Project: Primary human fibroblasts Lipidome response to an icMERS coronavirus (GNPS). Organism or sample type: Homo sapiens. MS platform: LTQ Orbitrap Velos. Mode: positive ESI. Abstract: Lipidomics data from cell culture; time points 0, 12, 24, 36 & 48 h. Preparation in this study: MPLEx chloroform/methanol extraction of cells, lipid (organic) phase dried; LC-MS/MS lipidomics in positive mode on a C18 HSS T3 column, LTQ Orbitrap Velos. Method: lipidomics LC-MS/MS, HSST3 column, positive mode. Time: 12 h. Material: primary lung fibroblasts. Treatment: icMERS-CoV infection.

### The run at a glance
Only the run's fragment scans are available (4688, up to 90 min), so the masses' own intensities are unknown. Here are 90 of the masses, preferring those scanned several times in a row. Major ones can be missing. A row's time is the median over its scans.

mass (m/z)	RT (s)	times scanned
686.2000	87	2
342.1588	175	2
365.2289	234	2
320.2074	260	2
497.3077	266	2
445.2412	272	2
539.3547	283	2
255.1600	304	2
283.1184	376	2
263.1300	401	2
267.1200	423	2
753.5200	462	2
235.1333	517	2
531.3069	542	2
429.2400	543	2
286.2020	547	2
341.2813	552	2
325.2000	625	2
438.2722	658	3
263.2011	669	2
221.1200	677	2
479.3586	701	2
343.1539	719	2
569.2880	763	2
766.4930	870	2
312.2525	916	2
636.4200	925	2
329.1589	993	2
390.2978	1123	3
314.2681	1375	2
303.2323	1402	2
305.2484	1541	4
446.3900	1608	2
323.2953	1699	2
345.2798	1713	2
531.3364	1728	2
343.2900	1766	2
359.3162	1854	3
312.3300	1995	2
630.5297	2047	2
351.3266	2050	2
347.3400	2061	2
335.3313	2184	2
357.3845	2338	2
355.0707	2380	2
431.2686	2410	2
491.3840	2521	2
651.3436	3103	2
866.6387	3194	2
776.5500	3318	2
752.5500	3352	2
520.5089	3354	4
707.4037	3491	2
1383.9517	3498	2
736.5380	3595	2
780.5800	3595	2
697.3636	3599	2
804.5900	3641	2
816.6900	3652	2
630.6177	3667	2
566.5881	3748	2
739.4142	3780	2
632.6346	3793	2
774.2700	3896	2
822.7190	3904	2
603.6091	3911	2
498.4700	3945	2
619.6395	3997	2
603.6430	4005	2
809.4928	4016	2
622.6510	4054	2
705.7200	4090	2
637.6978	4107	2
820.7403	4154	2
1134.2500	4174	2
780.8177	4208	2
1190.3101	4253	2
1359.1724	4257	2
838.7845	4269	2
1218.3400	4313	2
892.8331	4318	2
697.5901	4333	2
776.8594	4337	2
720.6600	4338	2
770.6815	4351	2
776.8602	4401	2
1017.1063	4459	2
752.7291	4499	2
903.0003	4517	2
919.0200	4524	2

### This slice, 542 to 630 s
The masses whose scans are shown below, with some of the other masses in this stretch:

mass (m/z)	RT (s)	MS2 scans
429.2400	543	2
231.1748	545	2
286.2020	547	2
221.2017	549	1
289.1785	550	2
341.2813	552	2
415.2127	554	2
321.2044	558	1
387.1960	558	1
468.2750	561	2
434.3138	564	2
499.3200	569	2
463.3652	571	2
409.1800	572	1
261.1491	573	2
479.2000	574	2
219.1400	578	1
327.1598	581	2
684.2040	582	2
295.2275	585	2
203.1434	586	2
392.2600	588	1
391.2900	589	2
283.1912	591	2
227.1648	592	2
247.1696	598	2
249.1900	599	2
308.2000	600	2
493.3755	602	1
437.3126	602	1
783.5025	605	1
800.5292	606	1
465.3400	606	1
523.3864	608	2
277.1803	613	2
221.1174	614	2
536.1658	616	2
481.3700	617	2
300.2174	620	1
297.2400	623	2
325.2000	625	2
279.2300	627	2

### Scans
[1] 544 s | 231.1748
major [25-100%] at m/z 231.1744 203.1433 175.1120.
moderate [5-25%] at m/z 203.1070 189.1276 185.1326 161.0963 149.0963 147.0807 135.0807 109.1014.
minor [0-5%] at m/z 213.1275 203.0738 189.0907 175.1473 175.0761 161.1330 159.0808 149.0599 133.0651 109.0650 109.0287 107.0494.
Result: Composition C16H23O+; not identified further. (p = 0.99).
Peaks:
  109.0650: C7H9O+ (C9H14 lost)
  109.1014: C8H13+ (C8H10O lost)
  133.0651: C9H9O+ (C7H14 lost)
  135.0807: C9H11O+ (C7H12 lost)
  147.0807: C10H11O+ (C6H12 lost)
  149.0963: C10H13O+ (C6H10 lost)
  161.0963: C11H13O+ (C5H10 lost)
  175.1120: C12H15O+ (C4H8 lost)
  185.1326: C14H17+ (C2H6O lost)
  189.1276: C13H17O+ (C3H6 lost)
  203.1433: C14H19O+ (C2H4 lost)
  231.1744: C16H23O+ precursor

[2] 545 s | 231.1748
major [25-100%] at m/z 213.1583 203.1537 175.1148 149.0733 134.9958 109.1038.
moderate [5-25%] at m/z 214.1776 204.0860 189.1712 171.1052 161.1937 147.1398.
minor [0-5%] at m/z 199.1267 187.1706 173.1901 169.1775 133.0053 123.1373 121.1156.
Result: Composition C16H23O+; not identified further. This scan alone may not settle the call. Much of the strong signal is not assigned to this ion.

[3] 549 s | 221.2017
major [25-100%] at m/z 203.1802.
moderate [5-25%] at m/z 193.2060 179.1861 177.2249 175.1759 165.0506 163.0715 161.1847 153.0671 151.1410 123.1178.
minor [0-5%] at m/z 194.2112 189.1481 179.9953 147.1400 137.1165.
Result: Losses from the precursor: CO to 193.2060. Low-mass fragments fit 123.1178 C9H15+.

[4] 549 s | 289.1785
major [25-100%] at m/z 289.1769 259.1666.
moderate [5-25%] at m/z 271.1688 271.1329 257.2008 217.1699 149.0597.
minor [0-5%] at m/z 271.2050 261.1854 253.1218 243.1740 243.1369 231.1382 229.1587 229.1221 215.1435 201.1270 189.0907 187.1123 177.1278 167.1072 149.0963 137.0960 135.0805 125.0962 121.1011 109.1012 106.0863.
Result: Losses from the precursor: H2O to 271.1688, CH2O to 259.1666. Low-mass fragments fit 106.0863 C4H12NO2+.

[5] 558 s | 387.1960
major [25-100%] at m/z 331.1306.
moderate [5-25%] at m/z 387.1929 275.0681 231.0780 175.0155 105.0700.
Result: Tentative composition C21H27N2O5+. (p = 0.67).
Peaks:
  105.0700: C8H9+
  231.0780: C12H11N2O3+ (C9H16O2 lost)
  275.0681: C13H11N2O5+ (C8H16 lost)
  331.1306: C17H19N2O5+ (C4H8 lost)
  387.1929: C21H27N2O5+ precursor

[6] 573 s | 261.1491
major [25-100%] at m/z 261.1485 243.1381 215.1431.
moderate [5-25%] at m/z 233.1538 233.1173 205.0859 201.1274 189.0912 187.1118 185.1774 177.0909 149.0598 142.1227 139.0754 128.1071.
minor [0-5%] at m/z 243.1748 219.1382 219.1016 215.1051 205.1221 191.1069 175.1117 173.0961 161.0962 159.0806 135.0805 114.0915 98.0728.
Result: Likely formula C16H20O3 ([M+H]+, ion C16H21O3+). (p = 0.86).
Peaks:
  135.0805: C9H11O+ (C7H10O2 lost)
  139.0754: C8H11O2+ (C8H10O lost)
  149.0598: C9H9O2+ (C7H12O lost)
  159.0806: C11H11O+ (C5H10O2 lost)
  161.0962: C11H13O+ (C5H8O2 lost)
  173.0961: C12H13O+ (C4H8O2 lost)
  177.0909: C11H13O2+ (C5H8O lost)
  187.1118: C13H15O+ (C3H6O2 lost)
  189.0912: C12H13O2+ (C4H8O lost)
  201.1274: C14H17O+ (C2H4O2 lost)
  205.0859: C12H13O3+ (C4H8 lost)
  205.1221: C13H17O2+ (C3H4O lost)
  215.1431: C15H19O+ (CH2O2 lost)
  233.1173: C14H17O3+ (C2H4 lost)
  233.1538: C15H21O2+ (CO lost)
  243.1381: C16H19O2+ (H2O lost)
  261.1485: C16H21O3+ precursor

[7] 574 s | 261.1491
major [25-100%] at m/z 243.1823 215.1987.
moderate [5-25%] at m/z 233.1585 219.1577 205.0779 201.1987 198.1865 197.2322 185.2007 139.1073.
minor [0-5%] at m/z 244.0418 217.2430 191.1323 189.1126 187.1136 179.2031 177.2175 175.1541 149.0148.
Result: Composition C16H21O3+; not identified further. This scan alone may not settle the call. Much of the strong signal is not assigned to this ion.

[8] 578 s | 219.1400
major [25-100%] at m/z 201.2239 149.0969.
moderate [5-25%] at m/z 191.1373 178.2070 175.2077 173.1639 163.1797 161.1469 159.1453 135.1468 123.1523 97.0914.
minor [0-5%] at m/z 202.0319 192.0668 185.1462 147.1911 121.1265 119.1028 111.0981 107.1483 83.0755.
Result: Tentative composition C14H19O2+. This scan alone may not settle the call. Much of the strong signal is not assigned to this ion.

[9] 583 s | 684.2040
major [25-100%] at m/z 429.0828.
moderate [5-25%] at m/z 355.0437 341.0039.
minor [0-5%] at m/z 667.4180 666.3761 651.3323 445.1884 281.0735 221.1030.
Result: Reads as siloxane background ion. This scan alone may not settle the call. (p = 0.93)

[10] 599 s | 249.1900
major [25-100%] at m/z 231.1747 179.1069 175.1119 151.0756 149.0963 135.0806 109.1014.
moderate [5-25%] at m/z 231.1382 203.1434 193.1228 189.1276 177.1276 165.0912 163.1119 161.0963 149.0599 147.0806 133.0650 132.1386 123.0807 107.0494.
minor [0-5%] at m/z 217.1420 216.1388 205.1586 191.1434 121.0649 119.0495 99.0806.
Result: Low-mass fragments fit 132.1386 C7H18NO+.

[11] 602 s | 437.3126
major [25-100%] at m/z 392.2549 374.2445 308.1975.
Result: Tentative composition C23H41N4O4+. (p = 0.54).
Peaks:
  308.1975: C16H26N3O3+ (C7H15NO lost)
  374.2445: C21H32N3O3+
  392.2549: C21H34N3O4+ (C2H7N lost)

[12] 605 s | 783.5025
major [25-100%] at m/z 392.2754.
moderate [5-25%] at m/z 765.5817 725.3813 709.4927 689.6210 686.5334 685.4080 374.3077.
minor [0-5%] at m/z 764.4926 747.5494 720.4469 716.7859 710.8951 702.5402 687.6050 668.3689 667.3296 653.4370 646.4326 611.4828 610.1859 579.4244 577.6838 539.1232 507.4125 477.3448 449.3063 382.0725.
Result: Tentative composition C42H67N6O8+. Another ion of the same compound would help confirm this. (p = 0.62).
Peaks:
  374.3077: C24H40NO2+
  392.2754: C18H38N3O6+
  685.4080: C39H53N6O5+

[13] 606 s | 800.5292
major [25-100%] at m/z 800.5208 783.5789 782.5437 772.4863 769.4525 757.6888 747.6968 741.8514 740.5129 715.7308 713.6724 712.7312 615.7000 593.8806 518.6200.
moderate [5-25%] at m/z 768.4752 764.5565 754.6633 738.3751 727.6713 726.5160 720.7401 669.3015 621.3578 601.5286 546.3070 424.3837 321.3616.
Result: Losses from the precursor: HCl to 764.5565, C2H4O2 to 740.5129.

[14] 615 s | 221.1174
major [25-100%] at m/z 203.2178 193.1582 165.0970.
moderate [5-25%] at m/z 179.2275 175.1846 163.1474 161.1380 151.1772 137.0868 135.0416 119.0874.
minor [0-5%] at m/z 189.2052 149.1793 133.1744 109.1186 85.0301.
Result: Composition C13H17O3+; not identified further. This scan alone may not settle the call. Much of the strong signal is not assigned to this ion.

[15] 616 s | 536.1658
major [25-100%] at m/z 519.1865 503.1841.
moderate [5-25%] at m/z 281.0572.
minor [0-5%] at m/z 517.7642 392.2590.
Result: Reads as siloxane background ion. This scan alone may not settle the call. (p = 0.93)

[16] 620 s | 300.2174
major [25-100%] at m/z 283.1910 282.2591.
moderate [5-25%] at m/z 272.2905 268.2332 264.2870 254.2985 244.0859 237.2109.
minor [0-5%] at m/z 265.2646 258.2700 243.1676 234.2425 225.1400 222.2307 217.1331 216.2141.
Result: Tentative composition C16H30NO4+. (p = 0.54).
Peaks:
  283.1910: C16H27O4+ (NH3 lost)

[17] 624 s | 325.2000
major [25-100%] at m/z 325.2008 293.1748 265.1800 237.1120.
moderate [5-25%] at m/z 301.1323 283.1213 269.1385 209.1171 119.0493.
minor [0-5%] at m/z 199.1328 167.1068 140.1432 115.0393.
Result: Likely formula C18H28O5 ([M+H]+, ion C18H29O5+). (p = 0.84).
Peaks:
  119.0493: C8H7O+
  167.1068: C10H15O2+ (C8H14O3 lost)
  199.1328: C11H19O3+ (C7H10O2 lost)
  209.1171: C12H17O3+ (C6H12O2 lost)
  237.1120: C13H17O4+ (C5H12O lost)
  265.1800: C16H25O3+ (C2H4O2 lost)
  269.1385: C14H21O5+ (C4H8 lost)
  293.1748: C17H25O4+ (CH4O lost)
  325.2008: C18H29O5+ precursor

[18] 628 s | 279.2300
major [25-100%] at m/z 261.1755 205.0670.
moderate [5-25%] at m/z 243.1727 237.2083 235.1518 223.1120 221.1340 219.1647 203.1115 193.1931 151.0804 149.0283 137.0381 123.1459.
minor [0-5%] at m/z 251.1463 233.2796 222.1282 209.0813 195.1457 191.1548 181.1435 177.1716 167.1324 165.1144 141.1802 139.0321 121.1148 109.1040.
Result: Composition C18H31O2+; not identified further. This scan alone may not settle the call. Much of the strong signal is not assigned to this ion.

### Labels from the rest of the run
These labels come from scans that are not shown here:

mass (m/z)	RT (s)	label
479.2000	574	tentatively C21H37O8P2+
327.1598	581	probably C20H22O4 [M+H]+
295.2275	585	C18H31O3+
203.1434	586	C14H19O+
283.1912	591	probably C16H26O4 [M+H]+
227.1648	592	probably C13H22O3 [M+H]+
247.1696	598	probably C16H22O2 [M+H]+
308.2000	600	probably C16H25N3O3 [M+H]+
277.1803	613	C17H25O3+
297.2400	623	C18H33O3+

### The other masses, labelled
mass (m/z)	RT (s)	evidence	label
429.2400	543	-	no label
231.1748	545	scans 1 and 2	C16H23O+
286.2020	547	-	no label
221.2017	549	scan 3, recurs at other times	no label (perhaps background, or a peak's tail)
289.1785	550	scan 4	no label
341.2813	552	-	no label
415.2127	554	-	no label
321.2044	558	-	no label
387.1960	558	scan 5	tentatively C21H27N2O5+
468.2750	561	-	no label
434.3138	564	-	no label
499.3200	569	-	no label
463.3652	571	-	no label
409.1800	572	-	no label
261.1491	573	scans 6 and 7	probably C16H20O3 [M+H]+
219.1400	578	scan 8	tentatively C14H19O2+ (the spectrum may be mixed)
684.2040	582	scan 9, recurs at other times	probably a siloxane background ion (perhaps background, or a peak's tail)
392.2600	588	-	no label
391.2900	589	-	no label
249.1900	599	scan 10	no label
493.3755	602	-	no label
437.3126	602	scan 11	tentatively C23H41N4O4+
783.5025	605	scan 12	tentatively C42H67N6O8+
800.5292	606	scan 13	no label
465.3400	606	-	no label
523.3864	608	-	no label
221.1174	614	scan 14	probably C13H17O3+ (the spectrum may be mixed)
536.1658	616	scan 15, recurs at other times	probably a siloxane background ion (perhaps background, or a peak's tail)
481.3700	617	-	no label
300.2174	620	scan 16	tentatively C16H30NO4+
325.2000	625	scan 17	probably C18H28O5 [M+H]+
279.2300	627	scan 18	probably C18H31O2+ (the spectrum may be mixed)